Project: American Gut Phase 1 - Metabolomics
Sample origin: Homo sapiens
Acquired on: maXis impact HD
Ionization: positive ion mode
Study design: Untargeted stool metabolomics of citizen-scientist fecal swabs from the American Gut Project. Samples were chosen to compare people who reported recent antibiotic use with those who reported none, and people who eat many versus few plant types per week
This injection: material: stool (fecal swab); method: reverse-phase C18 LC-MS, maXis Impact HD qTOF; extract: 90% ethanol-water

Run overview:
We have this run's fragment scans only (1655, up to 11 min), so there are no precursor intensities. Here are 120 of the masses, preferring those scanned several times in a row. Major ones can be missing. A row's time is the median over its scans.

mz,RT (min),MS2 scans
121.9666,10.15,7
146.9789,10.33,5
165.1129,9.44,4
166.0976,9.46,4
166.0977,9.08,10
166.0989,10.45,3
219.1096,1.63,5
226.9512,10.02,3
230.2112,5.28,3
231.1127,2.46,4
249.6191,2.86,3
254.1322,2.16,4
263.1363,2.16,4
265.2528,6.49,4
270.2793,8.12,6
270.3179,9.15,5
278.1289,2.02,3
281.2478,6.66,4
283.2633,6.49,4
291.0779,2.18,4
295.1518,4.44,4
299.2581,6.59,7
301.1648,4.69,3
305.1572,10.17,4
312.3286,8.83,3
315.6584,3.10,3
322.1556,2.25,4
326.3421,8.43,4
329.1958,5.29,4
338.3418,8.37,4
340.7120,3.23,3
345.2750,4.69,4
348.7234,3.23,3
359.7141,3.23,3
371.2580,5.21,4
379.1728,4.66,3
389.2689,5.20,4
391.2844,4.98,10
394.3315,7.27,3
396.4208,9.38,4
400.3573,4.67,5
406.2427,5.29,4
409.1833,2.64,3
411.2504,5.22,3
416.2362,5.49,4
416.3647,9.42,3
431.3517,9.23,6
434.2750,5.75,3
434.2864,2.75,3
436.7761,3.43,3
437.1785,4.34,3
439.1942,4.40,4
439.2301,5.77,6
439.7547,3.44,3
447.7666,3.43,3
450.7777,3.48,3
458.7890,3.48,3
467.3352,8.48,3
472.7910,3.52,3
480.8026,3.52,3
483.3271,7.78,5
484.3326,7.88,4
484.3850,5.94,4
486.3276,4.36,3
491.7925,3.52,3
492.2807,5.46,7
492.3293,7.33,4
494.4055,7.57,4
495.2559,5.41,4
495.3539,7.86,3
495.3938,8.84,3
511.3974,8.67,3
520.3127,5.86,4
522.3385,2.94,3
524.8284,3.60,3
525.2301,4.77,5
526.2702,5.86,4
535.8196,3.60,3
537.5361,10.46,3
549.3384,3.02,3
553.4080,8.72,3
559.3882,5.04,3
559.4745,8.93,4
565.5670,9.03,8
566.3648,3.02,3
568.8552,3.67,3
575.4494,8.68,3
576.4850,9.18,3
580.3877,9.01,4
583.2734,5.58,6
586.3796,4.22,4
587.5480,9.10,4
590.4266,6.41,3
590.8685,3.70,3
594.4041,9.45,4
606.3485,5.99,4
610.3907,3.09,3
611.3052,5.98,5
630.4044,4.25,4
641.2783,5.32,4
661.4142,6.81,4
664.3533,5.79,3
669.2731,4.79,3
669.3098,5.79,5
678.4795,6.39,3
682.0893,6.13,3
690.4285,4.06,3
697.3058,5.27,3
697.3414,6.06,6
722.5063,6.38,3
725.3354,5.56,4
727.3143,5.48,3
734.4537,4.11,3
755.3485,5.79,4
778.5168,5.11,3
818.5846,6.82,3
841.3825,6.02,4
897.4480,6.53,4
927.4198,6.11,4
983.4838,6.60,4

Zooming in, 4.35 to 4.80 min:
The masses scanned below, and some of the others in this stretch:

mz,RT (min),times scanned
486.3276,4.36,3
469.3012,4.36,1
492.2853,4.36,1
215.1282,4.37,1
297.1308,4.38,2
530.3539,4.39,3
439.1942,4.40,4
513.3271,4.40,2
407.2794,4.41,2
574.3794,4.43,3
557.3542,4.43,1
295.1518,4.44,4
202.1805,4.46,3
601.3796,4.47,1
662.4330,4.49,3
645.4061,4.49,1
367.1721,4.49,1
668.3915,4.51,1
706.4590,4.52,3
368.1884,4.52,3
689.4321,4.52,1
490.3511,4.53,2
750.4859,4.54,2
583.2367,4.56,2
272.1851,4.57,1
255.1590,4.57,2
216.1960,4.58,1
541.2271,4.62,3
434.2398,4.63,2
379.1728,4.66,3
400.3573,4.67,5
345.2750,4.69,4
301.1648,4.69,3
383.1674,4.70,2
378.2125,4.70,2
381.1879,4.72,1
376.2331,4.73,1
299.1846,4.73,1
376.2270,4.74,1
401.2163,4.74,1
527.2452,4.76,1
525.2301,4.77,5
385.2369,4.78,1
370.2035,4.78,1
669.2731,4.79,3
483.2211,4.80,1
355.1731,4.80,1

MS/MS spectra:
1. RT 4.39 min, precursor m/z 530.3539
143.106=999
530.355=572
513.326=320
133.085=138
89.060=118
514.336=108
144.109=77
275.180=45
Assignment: Likely CCCCCC(=O)OCCOCCOCCOCCOCCOCCOCCOCCOCCO (C24H48O11, [M+NH4]+). Estimated probability 0.70. Class: Fatty Acyls.
Assigned peaks:
  530.355 = C24H52NO11+ precursor
  513.326 = C24H49O11+ (loss of NH3)
  275.180 = C21H23+
  143.106 = C8H15O2+
  89.060 = C4H9O2+
Possible structures for C24H48O11 [M+NH4]+ (probability):
  CCCCCC(=O)OCCOCCOCCOCCOCCOCCOCCOCCOCCO, p=0.70
  other, p=0.30

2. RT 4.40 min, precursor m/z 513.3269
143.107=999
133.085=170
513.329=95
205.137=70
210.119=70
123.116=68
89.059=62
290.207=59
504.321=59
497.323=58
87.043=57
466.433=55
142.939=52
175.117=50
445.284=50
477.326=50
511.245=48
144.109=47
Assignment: Elutes with scan 1, and together they fit one molecule, C24H48O11, as [M+NH4]+ there and [M+H]+ here. So this ion is probably C24H49O11+.

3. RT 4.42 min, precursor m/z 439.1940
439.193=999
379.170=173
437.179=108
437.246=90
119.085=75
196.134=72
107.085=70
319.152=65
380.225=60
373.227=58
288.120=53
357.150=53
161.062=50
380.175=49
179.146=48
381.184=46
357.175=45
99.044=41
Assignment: Ion formula probably C20H32NaO9+.

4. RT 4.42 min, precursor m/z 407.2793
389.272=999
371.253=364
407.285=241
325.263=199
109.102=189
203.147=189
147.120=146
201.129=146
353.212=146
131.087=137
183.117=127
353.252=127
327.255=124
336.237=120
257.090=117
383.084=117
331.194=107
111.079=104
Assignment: Ion formula probably C24H39O5+.

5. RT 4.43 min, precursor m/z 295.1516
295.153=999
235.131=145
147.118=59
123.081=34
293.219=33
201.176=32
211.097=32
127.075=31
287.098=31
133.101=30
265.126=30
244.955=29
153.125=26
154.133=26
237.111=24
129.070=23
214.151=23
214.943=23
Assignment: Ion formula probably C14H24NaO5+.

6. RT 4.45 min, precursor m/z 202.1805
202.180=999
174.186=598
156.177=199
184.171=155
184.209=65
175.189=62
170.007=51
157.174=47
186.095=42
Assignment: Likely formula C11H23NO2 ([M+H]+, ion C11H24NO2+). This scan alone may not settle the call. Estimated probability 0.79.
Assigned peaks:
  202.180 = C11H24NO2+ precursor
  174.186 = C10H24NO+ (loss of CO)
Possible structures for C11H23NO2 [M+H]+ (probability):
  11-aminoundecanoicacid, NCCCCCCCCCCC(=O)O, p=0.25
  other, p=0.75

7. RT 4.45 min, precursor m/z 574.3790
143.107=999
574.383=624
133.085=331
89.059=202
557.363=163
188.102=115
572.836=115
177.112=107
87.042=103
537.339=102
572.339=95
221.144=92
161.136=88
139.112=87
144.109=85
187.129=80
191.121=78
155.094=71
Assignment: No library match. Formula: undetermined. Fragments with one fitting formula: 143.107 C8H15O2+, 139.112 C9H15O+, 89.059 C4H9O2+. Often a marker: 89.059 (polyethylene glycol unit); isomers are possible.

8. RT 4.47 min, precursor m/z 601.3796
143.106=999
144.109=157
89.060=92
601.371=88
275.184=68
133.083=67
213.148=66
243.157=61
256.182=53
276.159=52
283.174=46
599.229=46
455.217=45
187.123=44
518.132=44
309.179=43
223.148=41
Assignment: Ion formula probably C28H57O13+. Estimated probability 0.73.
Assigned peaks:
  601.371 = C28H57O13+ precursor
  283.174 = C12H27O7+
  275.184 = C14H27O5+
  223.148 = C17H19+
  213.148 = C12H21O3+
  143.106 = C8H15O2+
  89.060 = C4H9O2+

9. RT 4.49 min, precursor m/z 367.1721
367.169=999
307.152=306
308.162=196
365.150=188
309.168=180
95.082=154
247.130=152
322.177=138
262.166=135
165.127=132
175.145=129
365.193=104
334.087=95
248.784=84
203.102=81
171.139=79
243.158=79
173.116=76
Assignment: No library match. Formula: undetermined. Mass differences fit C2H4O2 to 307.152.

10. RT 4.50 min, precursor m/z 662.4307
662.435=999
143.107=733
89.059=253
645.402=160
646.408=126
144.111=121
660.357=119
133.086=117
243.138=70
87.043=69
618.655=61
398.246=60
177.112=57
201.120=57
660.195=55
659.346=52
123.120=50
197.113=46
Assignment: Ion formula probably C30H64NO14+. Estimated probability 0.58.
Assigned peaks:
  662.435 = C30H64NO14+ precursor
  645.402 = C30H61O14+ (loss of NH3)
  243.138 = C16H19O2+
  143.107 = C8H15O2+
  89.059 = C4H9O2+
  87.043 = C4H7O2+

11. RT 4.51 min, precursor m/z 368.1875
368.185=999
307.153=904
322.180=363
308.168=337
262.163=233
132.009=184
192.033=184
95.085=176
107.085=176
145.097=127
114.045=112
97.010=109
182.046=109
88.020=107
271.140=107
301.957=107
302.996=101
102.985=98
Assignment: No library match. Formula: undetermined. Fragments with one fitting formula: 145.097 C6H13N2O2+, 107.085 C8H11+, 95.085 C7H11+.

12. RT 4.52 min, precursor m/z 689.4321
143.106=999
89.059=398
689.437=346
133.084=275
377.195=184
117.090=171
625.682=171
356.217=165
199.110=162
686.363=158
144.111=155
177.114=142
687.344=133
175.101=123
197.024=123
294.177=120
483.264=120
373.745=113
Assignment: Ion formula probably C32H65O15+. This ion alone may not settle the call.

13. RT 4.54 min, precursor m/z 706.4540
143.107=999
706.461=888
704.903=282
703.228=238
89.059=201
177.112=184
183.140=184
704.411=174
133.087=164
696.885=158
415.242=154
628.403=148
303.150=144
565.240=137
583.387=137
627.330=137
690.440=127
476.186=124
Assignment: Ion formula probably C32H68NO15+. This scan alone may not settle the call.

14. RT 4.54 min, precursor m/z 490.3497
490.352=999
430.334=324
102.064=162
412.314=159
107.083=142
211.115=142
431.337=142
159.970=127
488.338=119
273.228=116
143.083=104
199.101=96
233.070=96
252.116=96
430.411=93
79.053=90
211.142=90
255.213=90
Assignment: Ion formula probably C29H48NO5+. This scan alone may not settle the call.

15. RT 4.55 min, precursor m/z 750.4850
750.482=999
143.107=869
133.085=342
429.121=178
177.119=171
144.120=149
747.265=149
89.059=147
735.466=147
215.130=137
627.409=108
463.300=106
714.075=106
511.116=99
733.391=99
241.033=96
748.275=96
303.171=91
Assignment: Ion formula probably C34H72NO16+. This scan alone may not settle the call. Estimated probability 0.67.
Assigned peaks:
  750.482 = C34H72NO16+ precursor
  241.033 = C10H9O7+
  215.130 = C14H17NO+•
  143.107 = C8H15O2+
  89.059 = C4H9O2+
Possible structures for C34H68O16 [M+NH4]+ (probability):
  CCCCCC(=O)OCCOCCOCCOCCOCCOCCOCCOCCOCCOCCOCCOCCOCCOCCO (in silico), p=0.13
  other, p=0.87

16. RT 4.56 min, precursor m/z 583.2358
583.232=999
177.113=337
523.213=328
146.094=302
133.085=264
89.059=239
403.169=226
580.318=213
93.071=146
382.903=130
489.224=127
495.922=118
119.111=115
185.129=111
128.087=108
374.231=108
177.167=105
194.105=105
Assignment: Ion formula probably C26H40NaO13+. This scan alone may not settle the call.

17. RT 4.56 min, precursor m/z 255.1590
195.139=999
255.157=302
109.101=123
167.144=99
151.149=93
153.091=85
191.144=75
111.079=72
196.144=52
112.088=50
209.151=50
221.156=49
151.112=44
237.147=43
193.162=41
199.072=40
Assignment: Ion formula probably C14H23O4+. This scan alone may not settle the call.

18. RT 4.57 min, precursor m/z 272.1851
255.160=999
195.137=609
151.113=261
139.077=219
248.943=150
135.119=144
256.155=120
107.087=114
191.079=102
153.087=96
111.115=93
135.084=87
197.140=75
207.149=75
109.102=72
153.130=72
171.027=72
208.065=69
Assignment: Ion formula probably C14H26NO4+.

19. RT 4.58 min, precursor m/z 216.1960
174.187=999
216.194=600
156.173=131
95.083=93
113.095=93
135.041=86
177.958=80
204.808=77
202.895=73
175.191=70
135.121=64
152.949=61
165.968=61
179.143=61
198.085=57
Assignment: The ion is C12H26NO2+. This scan alone may not settle the call.

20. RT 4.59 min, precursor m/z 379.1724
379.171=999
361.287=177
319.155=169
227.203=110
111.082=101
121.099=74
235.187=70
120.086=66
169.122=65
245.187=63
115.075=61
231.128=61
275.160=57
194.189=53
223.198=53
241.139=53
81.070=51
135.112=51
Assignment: The ion is C18H28NaO7+. This scan alone may not settle the call.

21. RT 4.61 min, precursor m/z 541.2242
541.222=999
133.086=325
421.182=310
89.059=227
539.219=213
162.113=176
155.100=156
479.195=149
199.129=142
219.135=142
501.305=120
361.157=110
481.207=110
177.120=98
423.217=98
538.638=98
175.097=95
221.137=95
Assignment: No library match. Formula: undetermined. Fragments with one fitting formula: 89.059 C4H9O2+. Often a marker: 89.059 (polyethylene glycol unit); isomers are possible.

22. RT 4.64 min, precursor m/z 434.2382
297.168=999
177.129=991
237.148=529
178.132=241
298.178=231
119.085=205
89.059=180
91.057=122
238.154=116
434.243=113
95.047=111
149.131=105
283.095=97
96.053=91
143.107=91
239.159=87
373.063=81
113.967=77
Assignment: Ion formula probably C20H36NO9+. Estimated probability 0.77.
Assigned peaks:
  298.178 = C19H24NO2+
  297.168 = C16H25O5+
  237.148 = C14H21O3+
  143.107 = C8H15O2+
  119.085 = C9H11+
  89.059 = C4H9O2+

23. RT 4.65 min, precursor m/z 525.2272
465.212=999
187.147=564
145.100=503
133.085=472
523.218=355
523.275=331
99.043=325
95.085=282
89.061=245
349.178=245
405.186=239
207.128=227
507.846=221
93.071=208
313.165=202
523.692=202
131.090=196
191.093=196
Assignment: Ion formula probably C24H38NaO11+. This scan alone may not settle the call.

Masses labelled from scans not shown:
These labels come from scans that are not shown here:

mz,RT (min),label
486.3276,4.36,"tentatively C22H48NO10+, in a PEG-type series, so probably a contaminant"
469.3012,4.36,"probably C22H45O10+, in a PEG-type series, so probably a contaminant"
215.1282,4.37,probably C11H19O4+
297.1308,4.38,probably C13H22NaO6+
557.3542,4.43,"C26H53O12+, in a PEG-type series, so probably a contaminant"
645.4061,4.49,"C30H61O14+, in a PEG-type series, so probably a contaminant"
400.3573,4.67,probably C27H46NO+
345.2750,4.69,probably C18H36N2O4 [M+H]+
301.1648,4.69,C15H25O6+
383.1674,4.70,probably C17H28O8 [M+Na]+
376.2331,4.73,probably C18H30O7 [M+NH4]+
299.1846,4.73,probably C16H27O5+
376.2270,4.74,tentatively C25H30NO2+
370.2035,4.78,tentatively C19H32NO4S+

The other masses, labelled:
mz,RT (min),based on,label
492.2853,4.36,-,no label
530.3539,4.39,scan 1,"likely CCCCCC(=O)OCCOCCOCCOCCOCCOCCOCCOCCOCCO, C24H48O11 [M+NH4]+, usually a lab contaminant"
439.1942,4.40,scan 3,tentatively C20H32NaO9+
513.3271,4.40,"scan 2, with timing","probably [M+H]+ of the molecule that gives 530.3539 (likely CCCCCC(=O)OCCOCCOCCOCCOCCOCCOCCOCCOCCO), usually a lab contaminant"
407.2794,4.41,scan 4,tentatively C24H39O5+
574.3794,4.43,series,"probably a PEG-type polymer or detergent, one of a series with steps of C2H4O"
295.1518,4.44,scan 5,tentatively C14H24NaO5+
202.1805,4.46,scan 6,probably C11H23NO2 [M+H]+
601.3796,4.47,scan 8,"tentatively C28H57O13+, in a PEG-type series, so probably a contaminant"
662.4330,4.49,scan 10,tentatively C30H64NO14+
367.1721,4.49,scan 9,no label
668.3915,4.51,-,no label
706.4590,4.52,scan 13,tentatively C32H68NO15+
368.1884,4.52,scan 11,no label
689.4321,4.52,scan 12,"tentatively C32H65O15+, in a PEG-type series, so probably a contaminant"
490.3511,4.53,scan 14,tentatively C29H48NO5+
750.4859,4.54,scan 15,tentatively C34H72NO16+
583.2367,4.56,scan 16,tentatively C26H40NaO13+
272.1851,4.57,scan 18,tentatively C14H26NO4+
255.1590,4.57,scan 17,tentatively C14H23O4+
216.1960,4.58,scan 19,probably C12H26NO2+
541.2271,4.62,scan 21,no label
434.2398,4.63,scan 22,tentatively C20H36NO9+
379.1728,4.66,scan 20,probably C18H28NaO7+
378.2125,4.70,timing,probably [M+NH4]+ of the molecule that gives 383.1674 (C17H28O8)
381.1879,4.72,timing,probably [M+Na]+ of the molecule that gives 376.2331 (C18H30O7)
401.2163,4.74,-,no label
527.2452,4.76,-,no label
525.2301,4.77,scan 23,tentatively C24H38NaO11+
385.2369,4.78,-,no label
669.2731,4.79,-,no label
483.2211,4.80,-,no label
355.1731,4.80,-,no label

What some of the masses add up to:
- At 4.39 min, 2 masses probably come from one molecule, likely CCCCCC(=O)OCCOCCOCCOCCOCCOCCOCCOCCOCCO (C24H48O11), usually a lab contaminant: 530.3539 [M+NH4]+ and 513.3271 [M+H]+.
- At 4.70 min, 2 masses probably come from one molecule, C17H28O8: 383.1674 [M+Na]+ and 378.2125 [M+NH4]+.
- At 4.73 min, 2 masses probably come from one molecule, C18H30O7: 376.2331 [M+NH4]+ and 381.1879 [M+Na]+.